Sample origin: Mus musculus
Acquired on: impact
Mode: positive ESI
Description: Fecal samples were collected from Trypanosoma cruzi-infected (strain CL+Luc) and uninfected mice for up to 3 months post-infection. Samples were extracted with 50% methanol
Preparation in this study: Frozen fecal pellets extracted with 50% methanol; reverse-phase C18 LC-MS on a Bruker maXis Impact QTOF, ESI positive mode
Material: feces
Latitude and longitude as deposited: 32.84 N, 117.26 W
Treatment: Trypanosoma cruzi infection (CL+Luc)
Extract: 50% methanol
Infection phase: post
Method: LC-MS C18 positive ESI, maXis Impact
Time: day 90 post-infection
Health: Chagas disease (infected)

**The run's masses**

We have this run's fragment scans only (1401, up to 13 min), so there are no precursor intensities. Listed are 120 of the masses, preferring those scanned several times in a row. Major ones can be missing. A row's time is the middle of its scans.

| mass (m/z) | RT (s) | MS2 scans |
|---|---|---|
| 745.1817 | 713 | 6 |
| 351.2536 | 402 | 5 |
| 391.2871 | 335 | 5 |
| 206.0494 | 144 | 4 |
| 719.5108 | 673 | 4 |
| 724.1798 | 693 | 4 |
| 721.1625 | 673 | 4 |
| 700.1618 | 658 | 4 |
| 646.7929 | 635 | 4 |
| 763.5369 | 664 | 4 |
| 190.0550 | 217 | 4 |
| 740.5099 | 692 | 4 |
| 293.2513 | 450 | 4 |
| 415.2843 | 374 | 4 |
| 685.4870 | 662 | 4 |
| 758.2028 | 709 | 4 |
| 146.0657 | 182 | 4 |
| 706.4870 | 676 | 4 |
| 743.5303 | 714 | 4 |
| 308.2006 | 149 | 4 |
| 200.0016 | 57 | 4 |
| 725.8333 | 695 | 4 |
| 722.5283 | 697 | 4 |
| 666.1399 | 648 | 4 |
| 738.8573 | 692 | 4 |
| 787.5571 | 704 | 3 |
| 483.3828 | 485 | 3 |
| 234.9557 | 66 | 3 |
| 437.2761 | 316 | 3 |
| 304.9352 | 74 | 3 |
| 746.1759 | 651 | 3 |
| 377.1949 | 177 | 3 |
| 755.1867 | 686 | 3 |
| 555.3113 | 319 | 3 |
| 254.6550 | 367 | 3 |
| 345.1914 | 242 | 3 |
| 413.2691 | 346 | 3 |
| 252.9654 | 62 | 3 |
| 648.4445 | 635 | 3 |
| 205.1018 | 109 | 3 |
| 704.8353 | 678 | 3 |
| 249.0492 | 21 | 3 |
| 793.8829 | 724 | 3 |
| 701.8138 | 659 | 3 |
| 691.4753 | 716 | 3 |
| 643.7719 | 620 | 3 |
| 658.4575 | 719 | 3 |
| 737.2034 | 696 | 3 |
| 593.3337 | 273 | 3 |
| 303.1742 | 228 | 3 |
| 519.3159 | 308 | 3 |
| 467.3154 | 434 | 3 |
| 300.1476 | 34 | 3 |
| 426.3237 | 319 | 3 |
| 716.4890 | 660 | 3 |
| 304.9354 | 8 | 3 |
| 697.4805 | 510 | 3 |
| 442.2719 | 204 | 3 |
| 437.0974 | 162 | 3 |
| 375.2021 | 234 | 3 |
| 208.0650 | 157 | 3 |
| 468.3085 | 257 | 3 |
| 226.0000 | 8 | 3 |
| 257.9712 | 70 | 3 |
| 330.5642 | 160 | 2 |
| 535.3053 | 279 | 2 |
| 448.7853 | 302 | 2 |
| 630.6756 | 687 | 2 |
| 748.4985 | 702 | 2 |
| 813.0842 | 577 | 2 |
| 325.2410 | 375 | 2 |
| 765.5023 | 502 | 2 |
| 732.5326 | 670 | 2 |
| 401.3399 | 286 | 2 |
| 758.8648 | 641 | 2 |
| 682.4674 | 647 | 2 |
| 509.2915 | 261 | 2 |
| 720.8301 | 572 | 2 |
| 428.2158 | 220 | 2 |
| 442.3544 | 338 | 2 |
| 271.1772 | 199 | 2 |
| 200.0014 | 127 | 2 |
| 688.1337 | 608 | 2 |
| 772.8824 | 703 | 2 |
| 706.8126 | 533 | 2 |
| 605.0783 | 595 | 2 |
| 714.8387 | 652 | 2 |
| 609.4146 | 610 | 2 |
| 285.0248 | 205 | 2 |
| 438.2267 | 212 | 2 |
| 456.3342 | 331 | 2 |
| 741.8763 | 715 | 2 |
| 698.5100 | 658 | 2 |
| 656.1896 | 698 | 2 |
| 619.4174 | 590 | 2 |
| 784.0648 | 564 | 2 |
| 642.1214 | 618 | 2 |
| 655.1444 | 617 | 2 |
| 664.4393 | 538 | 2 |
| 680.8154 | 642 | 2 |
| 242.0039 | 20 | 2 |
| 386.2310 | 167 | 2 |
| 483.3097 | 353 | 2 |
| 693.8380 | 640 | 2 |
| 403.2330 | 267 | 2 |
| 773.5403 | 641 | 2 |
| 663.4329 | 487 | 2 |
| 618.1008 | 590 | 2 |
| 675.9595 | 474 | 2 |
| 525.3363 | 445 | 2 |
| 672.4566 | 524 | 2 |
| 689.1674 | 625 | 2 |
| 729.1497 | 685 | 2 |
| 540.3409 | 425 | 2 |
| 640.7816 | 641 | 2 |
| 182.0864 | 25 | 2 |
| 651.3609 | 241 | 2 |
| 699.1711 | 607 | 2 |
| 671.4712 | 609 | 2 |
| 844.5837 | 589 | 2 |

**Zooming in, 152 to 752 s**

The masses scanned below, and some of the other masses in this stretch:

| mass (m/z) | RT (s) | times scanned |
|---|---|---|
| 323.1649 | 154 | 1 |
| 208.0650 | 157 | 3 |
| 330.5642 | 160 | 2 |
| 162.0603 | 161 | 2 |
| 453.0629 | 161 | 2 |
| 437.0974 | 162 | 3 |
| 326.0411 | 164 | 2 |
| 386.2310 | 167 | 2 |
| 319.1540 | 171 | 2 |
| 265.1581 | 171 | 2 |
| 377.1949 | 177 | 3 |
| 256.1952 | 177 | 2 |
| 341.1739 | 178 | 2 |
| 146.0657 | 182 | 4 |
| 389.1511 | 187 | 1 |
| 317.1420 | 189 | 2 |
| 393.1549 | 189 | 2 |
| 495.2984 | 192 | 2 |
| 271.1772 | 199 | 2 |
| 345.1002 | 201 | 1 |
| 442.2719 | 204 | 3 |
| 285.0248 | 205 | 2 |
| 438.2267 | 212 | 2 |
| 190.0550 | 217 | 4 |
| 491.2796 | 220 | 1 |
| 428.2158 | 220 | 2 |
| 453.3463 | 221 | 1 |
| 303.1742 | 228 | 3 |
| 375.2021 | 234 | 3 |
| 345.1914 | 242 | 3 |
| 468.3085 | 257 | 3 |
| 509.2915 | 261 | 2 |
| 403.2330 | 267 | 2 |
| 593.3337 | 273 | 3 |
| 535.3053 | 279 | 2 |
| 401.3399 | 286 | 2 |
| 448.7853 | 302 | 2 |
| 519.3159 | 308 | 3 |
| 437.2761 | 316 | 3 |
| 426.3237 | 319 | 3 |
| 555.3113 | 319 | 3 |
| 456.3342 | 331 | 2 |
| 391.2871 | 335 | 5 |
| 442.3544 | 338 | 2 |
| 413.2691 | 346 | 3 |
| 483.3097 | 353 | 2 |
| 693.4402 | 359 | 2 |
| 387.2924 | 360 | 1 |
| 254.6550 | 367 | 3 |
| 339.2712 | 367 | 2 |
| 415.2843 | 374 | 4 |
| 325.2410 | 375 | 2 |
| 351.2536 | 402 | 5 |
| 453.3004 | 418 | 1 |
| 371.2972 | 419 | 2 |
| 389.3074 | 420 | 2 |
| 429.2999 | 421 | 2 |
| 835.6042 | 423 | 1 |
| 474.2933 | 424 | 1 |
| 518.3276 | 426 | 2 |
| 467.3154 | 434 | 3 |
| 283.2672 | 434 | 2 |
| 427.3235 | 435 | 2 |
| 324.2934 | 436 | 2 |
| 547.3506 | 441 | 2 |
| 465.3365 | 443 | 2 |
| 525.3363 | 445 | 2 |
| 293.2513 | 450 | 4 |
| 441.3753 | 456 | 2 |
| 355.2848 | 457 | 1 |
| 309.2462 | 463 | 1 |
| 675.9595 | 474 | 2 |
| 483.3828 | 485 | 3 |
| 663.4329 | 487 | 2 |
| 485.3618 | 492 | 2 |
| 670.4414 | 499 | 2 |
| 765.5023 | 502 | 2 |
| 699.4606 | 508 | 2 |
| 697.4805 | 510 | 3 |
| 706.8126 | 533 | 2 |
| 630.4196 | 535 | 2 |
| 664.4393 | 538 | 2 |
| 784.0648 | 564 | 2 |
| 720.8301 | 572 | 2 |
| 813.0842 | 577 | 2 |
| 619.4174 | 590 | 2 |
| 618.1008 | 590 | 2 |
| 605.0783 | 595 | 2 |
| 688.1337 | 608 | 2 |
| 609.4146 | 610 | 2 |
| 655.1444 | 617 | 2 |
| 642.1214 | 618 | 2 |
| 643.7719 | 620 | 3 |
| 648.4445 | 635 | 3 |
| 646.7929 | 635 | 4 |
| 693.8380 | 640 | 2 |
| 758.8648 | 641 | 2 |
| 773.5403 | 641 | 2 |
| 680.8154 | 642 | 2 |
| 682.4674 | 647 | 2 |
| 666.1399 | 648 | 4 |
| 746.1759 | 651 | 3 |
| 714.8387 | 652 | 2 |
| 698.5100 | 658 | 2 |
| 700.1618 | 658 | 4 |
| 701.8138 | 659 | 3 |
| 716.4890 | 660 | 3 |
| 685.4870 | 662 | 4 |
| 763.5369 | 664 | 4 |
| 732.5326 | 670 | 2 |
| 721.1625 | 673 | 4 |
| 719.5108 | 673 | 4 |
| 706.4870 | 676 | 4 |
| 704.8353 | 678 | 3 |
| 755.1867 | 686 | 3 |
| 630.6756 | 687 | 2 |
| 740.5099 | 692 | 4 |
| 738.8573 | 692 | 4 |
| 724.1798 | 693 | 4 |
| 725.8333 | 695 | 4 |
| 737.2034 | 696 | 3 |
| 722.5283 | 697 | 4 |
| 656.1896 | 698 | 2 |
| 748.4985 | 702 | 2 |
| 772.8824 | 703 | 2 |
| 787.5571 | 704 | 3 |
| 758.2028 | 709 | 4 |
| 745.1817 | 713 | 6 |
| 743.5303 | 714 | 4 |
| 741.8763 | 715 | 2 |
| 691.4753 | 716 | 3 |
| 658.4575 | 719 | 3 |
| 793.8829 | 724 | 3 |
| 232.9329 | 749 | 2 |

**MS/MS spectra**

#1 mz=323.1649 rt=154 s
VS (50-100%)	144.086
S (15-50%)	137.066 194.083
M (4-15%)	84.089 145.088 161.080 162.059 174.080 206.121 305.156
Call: Losses from the precursor: H2O to 305.156. Formula: undetermined. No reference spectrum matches.

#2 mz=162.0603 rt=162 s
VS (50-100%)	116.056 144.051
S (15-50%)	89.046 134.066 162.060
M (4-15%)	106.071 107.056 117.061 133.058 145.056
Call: Tentative composition C6H12NO2S+. A better scan would help confirm this.

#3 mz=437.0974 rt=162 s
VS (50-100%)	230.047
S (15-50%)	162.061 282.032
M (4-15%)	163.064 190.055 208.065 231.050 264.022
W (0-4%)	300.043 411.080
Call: Tentative composition C20H18N2NaO8+.
Assigned peaks:
- 230.047 C12H8NO4+

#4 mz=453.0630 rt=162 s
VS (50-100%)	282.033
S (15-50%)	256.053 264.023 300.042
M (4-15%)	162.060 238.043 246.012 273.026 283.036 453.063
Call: Tentative formulas, best first: C18H17N2O10S+, score 0.17. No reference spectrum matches.

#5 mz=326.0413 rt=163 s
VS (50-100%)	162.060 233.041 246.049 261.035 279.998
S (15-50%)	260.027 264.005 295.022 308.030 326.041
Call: Likely Urothion, CSc1c(C(O)CO)sc2nc3nc(N)[nH]c(=O)c3nc12 (C11H11N5O3S2, [M+H]+).

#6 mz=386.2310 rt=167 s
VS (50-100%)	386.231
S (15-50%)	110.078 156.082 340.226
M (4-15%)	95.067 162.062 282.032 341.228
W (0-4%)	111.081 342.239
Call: Tentative composition C18H32N3O6+. A better scan would help confirm this.

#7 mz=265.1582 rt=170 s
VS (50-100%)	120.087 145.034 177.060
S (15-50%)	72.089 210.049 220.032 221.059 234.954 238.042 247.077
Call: Ion C14H21N2O3+, likely [M+H]+ of C14H20N2O3; structure open. Some main peaks are unassigned, so the spectrum may be mixed.

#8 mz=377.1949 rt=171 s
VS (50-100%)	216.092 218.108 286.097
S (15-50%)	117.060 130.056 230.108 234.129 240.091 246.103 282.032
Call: Tentative composition C16H29N2O8+. A better scan would help confirm this. Some main peaks are unassigned, so the spectrum may be mixed.

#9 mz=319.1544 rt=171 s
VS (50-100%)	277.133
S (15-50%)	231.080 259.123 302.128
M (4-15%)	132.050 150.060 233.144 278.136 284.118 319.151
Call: Tentative composition C14H19N6O3+. A better scan would help confirm this.
Assigned peaks:
- 277.133 C13H17N4O3+ (loss of CH2N2)
- 284.118 C14H14N5O2+ (loss of H2O + NH3)
- 302.128 C14H16N5O3+ (loss of NH3)
- 319.151 C14H19N6O3+ precursor

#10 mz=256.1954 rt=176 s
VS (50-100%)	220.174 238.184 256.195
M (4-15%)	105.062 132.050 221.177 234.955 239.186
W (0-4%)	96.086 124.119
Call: Losses from the precursor: H2O to 238.184, 2 H2O to 220.174. Formula: undetermined. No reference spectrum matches.

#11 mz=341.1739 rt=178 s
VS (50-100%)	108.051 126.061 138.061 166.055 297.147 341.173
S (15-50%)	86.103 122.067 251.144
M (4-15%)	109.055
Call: Reads as metal adduct ion.

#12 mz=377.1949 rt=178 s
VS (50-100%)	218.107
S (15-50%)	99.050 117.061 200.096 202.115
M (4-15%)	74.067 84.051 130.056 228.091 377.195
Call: Composition C16H29N2O8+; not identified further. A better scan would help confirm this. Some main peaks are unassigned, so the spectrum may be mixed.

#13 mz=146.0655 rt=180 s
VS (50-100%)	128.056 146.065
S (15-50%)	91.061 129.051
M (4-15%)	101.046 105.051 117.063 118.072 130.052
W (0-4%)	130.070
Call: Tentative composition C6H12NOS+. A better scan would help confirm this.

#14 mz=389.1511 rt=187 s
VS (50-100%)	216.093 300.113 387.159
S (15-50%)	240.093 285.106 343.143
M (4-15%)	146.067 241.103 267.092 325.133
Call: Losses from the precursor: CH2O2 + H2O to 325.133. Formula: undetermined. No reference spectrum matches.

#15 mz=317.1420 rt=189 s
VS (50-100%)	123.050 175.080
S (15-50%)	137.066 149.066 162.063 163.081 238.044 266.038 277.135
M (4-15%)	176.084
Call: Tentative composition C18H21O5+. A better scan would help confirm this. Some main peaks are unassigned, so the spectrum may be mixed.

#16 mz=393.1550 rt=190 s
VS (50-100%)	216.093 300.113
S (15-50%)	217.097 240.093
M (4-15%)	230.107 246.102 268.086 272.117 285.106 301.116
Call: Composition C16H21N6O6+; not identified further.
Assigned peaks:
- 272.117 C13H14N5O2+ (loss of C3H7NO4)
- 300.113 C14H14N5O3+ (loss of C2H7NO3)

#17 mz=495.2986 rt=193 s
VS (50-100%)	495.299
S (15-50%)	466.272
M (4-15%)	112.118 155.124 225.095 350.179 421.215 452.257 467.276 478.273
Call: Ion C28H39N4O4+, likely [M+H]+ of C28H38N4O4; structure open. Likely class: Macrolactams.
Chance of each structure for C28H38N4O4 [M+H]+:
- O=C1CC2NCCCNCCCCN(CCCN1)C(=O)CCc1ccc(O)c(c1)Oc1ccc2cc1 (in silico): 0.17
- none of these: 0.83
Assigned peaks:
- 350.179 C22H24NO3+ (loss of C6H15N3O)
- 421.215 C25H29N2O4+ (loss of C3H10N2)
- 452.257 C26H34N3O4+ (loss of C2H5N)
- 466.272 C27H36N3O4+ (loss of CH3N)
- 478.273 C28H36N3O4+ (loss of NH3)
- 495.299 C28H39N4O4+ precursor

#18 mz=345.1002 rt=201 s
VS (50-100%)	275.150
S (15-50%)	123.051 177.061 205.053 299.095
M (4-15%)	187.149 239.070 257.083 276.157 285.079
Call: Tentative composition C18H17O7+. The call may need more than this one scan. Some main peaks are unassigned, so the spectrum may be mixed.

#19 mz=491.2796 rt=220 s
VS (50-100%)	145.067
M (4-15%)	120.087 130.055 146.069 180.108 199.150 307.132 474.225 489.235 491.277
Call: Formula: undetermined. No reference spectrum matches.

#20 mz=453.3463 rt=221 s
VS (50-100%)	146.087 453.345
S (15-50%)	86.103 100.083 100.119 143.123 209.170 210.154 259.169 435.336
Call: Losses from the precursor: H2O to 435.336. Formula: undetermined. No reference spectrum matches.

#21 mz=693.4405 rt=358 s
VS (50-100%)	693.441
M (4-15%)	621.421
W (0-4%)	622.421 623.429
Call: Ion C33H66NaO13+, likely [M+Na]+ of C33H66O13; structure open. This ion alone may not settle the call.

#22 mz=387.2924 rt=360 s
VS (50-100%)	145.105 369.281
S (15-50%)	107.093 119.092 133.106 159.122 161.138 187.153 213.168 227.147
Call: Tentative composition C25H39O3+. A better scan would help confirm this. Some main peaks are unassigned, so the spectrum may be mixed.

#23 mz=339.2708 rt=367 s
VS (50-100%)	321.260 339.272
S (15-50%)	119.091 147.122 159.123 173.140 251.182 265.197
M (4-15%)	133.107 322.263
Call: Tentative composition C24H35O+.

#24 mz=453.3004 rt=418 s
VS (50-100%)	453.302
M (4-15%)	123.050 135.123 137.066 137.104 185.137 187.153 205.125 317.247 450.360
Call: Composition C27H42NaO4+; not identified further. This ion alone may not settle the call.

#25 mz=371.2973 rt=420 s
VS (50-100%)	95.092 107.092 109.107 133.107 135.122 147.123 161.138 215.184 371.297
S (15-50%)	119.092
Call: Tentative composition C25H39O2+. A better scan would help confirm this. Some main peaks are unassigned, so the spectrum may be mixed.

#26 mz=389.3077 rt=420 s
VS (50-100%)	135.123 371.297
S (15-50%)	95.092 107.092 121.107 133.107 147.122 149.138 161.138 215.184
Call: Composition C25H41O3+; not identified further. A better scan would help confirm this. Some main peaks are unassigned, so the spectrum may be mixed.

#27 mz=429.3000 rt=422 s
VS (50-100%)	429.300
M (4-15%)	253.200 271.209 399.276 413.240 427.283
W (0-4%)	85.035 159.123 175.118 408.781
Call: Tentatively COC(=O)CCC(C)C1CCC2C3C(O)CC4CC(O)CCC4(C)C3CCC12C or a related isomer (C25H42O4, [M+Na]+).

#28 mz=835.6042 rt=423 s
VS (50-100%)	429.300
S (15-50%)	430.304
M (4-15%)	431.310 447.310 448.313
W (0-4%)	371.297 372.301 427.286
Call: Elutes with scan 27, and the two masses fit one molecule, C25H42O4, as [M+Na]+ there and [2M+Na]+ here. The ion is then C50H84NaO8+.

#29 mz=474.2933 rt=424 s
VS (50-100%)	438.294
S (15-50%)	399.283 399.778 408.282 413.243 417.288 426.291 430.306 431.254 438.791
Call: Losses from the precursor: CO2 to 430.306, CH4S to 426.291. Formula: undetermined. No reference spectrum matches.

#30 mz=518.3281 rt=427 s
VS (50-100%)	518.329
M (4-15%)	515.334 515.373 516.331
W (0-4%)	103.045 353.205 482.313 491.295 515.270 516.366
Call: Tentative composition C26H49NO7P+. A better scan would help confirm this.

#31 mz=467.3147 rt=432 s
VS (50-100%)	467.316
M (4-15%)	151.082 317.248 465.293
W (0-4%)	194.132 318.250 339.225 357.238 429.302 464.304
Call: Tentative composition C28H44NaO4+. A better scan would help confirm this.

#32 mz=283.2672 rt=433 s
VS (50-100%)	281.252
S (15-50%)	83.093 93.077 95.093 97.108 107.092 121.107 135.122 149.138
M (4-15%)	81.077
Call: Tentative composition C18H35O2+. Some main peaks are unassigned, so the spectrum may be mixed.

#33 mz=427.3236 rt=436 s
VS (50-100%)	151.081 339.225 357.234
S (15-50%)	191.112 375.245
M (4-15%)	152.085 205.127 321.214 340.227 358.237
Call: Tentative composition C28H43O3+. Some main peaks are unassigned, so the spectrum may be mixed.

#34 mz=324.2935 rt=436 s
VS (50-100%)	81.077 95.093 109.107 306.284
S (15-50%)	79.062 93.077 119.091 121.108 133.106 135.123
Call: Tentative composition C20H38NO2+. A better scan would help confirm this.

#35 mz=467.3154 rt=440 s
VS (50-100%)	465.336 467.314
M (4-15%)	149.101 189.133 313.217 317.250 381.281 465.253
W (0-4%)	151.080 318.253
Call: Tentative composition C28H44NaO4+. A better scan would help confirm this. Some main peaks are unassigned, so the spectrum may be mixed.

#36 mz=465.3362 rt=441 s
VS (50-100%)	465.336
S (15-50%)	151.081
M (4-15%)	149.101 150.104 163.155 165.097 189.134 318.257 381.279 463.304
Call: Tentative composition C29H46NaO3+. This ion alone may not settle the call.

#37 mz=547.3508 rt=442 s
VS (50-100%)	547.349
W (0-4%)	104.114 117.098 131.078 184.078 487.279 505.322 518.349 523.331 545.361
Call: Formula: undetermined. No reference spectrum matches.

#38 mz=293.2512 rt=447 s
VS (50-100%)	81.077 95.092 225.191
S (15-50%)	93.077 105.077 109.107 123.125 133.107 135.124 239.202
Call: Tentative composition C19H33O2+. A better scan would help confirm this. Some main peaks are unassigned, so the spectrum may be mixed.

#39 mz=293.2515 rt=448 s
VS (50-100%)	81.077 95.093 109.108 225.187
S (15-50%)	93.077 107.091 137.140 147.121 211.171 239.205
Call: Composition C19H33O2+; not identified further. A better scan would help confirm this. Some main peaks are unassigned, so the spectrum may be mixed.

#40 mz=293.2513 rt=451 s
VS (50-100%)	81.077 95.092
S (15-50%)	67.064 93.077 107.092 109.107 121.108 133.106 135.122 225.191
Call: Ion C19H33O2+, likely [M+H]+ of C19H32O2; structure open. Some main peaks are unassigned, so the spectrum may be mixed.

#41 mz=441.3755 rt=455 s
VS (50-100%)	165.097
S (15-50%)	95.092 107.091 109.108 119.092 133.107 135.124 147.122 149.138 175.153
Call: Composition C30H49O2+; not identified further. A better scan would help confirm this. Some main peaks are unassigned, so the spectrum may be mixed.

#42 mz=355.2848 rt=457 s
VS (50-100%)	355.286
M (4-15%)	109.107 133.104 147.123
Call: Tentative composition C21H39O4+.

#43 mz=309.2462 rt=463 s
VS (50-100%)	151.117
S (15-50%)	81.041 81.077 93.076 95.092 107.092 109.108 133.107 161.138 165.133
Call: Formula: undetermined. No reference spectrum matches.

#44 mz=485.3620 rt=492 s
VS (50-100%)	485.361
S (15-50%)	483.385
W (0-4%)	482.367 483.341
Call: Composition C29H50NaO4+; not identified further. This ion alone may not settle the call.

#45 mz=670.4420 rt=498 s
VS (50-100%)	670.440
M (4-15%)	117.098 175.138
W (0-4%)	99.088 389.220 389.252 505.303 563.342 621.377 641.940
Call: Formula: undetermined. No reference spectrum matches.

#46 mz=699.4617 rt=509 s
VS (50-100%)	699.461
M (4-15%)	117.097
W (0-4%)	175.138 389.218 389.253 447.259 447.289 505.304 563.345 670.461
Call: Formula: undetermined. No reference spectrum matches.

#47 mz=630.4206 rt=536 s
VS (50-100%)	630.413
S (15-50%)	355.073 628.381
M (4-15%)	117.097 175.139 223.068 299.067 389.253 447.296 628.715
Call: Reads as siloxane background ion. A better scan would help confirm this.

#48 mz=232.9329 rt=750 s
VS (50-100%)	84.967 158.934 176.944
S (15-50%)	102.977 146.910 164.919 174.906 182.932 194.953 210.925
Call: Reads as inorganic or metal-containing ion.

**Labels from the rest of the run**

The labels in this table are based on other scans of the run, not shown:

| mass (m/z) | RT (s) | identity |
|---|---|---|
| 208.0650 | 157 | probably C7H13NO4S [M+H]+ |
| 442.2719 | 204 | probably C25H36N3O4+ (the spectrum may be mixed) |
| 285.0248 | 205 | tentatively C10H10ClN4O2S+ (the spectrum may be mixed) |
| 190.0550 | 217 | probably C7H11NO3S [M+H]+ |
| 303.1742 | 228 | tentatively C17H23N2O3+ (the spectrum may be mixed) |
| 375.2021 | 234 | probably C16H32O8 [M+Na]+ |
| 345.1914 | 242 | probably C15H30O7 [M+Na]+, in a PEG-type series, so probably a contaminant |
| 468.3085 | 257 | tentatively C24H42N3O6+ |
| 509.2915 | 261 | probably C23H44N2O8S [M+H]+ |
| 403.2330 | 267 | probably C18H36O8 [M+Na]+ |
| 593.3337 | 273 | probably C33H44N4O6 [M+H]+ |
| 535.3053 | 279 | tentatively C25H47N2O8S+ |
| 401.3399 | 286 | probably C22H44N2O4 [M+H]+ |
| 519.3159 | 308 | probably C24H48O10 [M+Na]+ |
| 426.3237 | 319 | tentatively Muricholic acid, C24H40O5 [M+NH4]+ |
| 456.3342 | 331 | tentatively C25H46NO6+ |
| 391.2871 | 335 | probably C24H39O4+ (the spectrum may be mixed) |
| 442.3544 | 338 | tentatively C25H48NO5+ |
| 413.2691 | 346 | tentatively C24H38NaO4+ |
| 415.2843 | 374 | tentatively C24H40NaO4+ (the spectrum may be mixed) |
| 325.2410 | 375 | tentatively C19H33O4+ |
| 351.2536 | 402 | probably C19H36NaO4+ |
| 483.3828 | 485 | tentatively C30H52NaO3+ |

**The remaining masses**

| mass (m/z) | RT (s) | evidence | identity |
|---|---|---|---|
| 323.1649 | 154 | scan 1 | unknown |
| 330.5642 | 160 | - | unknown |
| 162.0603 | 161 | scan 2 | tentatively C6H12NO2S+ |
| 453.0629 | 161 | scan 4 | unknown |
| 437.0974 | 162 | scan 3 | tentatively C20H18N2NaO8+ |
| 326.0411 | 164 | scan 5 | likely Urothion, C11H11N5O3S2 [M+H]+ |
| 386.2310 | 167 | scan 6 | tentatively C18H32N3O6+ |
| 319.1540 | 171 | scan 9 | tentatively C14H19N6O3+ |
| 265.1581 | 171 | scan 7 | probably C14H20N2O3 [M+H]+ (the spectrum may be mixed) |
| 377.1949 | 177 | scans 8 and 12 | tentatively C16H29N2O8+ (the spectrum may be mixed) |
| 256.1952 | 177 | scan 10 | unknown |
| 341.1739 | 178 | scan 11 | probably a metal adduct ion |
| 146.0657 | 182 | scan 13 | tentatively C6H12NOS+ |
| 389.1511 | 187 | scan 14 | unknown |
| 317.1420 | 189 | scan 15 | tentatively C18H21O5+ (the spectrum may be mixed) |
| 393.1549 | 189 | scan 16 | C16H21N6O6+ |
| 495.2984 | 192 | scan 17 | probably C28H38N4O4 [M+H]+ |
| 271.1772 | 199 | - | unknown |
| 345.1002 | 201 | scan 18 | tentatively C18H17O7+ (the spectrum may be mixed) |
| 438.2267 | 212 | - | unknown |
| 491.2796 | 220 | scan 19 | unknown |
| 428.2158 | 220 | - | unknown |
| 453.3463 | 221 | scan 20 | unknown |
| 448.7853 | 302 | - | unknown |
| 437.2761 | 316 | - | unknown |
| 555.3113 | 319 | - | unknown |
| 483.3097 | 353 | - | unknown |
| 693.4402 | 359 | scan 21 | probably C33H66O13 [M+Na]+ |
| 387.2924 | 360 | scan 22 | tentatively C25H39O3+ (the spectrum may be mixed) |
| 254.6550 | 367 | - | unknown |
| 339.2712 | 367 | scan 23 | tentatively C24H35O+ |
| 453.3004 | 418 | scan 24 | probably C27H42NaO4+ |
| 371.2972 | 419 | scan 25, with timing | probably [M+H-2H2O]+ of the molecule that gives 429.2999 (C25H42O4) |
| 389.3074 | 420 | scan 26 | probably C25H41O3+ (the spectrum may be mixed) |
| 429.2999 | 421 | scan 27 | tentatively COC(=O)CCC(C)C1CCC2C3C(O)CC4CC(O)CCC4(C)C3CCC12C or an isomer, C25H42O4 [M+Na]+ |
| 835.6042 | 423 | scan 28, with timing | probably [2M+Na]+ of the molecule that gives 429.2999 (C25H42O4) |
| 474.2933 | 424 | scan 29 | unknown |
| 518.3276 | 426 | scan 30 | tentatively C26H49NO7P+ |
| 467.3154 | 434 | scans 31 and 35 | tentatively C28H44NaO4+ |
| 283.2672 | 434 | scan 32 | tentatively C18H35O2+ (the spectrum may be mixed) |
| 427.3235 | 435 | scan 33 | tentatively C28H43O3+ (the spectrum may be mixed) |
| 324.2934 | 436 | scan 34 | tentatively C20H38NO2+ |
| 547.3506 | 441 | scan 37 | unknown |
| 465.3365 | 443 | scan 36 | tentatively C29H46NaO3+ |
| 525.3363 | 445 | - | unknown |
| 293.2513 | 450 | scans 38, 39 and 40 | probably C19H32O2 [M+H]+ (the spectrum may be mixed) |
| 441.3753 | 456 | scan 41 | probably C30H49O2+ (the spectrum may be mixed) |
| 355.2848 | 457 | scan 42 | tentatively C21H39O4+ |
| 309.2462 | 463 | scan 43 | unknown |
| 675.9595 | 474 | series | likely an ethoxylated polymer, in a series with steps of C2H4O |
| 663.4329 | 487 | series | likely an ethoxylated polymer, in a series with steps of C2H4O |
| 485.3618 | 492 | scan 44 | probably C29H50NaO4+ |
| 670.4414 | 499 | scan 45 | unknown |
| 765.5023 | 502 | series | likely an ethoxylated polymer, in a series with steps of C2H4O |
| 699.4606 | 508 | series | likely an ethoxylated polymer, in a series with steps of C2H4O |
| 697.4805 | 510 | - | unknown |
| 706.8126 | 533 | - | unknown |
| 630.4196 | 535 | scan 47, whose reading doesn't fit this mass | unknown |
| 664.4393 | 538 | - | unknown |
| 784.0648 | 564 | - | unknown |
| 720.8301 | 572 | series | likely an ethoxylated polymer, in a series with steps of C2H4O |
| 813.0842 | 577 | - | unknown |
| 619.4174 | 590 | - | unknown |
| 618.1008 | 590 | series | likely an ethoxylated polymer, in a series with steps of C2H4O |
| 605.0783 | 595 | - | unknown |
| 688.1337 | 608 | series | likely an ethoxylated polymer, in a series with steps of C2H4O |
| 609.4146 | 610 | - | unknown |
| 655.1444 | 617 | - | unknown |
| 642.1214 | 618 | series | likely an ethoxylated polymer, in a series with steps of C2H4O |
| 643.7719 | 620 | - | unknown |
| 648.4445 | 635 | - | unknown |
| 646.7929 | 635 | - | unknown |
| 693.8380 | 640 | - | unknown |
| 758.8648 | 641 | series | likely an ethoxylated polymer, in a series with steps of C2H4O |
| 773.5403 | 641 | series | likely an ethoxylated polymer, in a series with steps of C2H4O |
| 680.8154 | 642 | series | likely an ethoxylated polymer, in a series with steps of C2H4O |
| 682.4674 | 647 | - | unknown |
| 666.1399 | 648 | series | likely an ethoxylated polymer, in a series with steps of C2H4O |
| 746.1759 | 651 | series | likely an ethoxylated polymer, in a series with steps of C2H4O |
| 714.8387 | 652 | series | likely an ethoxylated polymer, in a series with steps of C2H4O |
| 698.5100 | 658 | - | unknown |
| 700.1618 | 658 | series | likely an ethoxylated polymer, in a series with steps of C2H4O |
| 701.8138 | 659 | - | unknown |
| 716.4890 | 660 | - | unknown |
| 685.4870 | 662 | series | likely an ethoxylated polymer, in a series with steps of C2H4O |
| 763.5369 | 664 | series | likely an ethoxylated polymer, in a series with steps of C2H4O |
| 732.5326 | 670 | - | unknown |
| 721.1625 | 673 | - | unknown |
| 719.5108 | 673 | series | likely an ethoxylated polymer, in a series with steps of C2H4O |
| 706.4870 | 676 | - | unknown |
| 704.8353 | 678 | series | likely an ethoxylated polymer, in a series with steps of C2H4O |
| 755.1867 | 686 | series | likely an ethoxylated polymer, in a series with steps of C2H4O |
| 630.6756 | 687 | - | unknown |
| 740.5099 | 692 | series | likely an ethoxylated polymer, in a series with steps of C2H4O |
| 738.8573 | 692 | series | likely an ethoxylated polymer, in a series with steps of C2H4O |
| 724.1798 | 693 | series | likely an ethoxylated polymer, in a series with steps of C2H4O |
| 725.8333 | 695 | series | likely an ethoxylated polymer, in a series with steps of C2H4O |
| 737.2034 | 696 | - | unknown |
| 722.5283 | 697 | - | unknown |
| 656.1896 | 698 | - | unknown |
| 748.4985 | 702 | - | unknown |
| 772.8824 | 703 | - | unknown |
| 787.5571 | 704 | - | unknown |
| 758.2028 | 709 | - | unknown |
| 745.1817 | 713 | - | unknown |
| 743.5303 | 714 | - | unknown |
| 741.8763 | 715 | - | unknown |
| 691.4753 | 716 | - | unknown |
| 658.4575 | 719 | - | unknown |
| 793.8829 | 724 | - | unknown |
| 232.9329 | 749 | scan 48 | probably an inorganic or metal-containing ion |

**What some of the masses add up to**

- At 421 s, 3 masses probably come from one molecule, tentatively COC(=O)CCC(C)C1CCC2C3C(O)CC4CC(O)CCC4(C)C3CCC12C or an isomer (C25H42O4): 429.2999 [M+Na]+, 371.2972 [M+H-2H2O]+ and 835.6042 [2M+Na]+.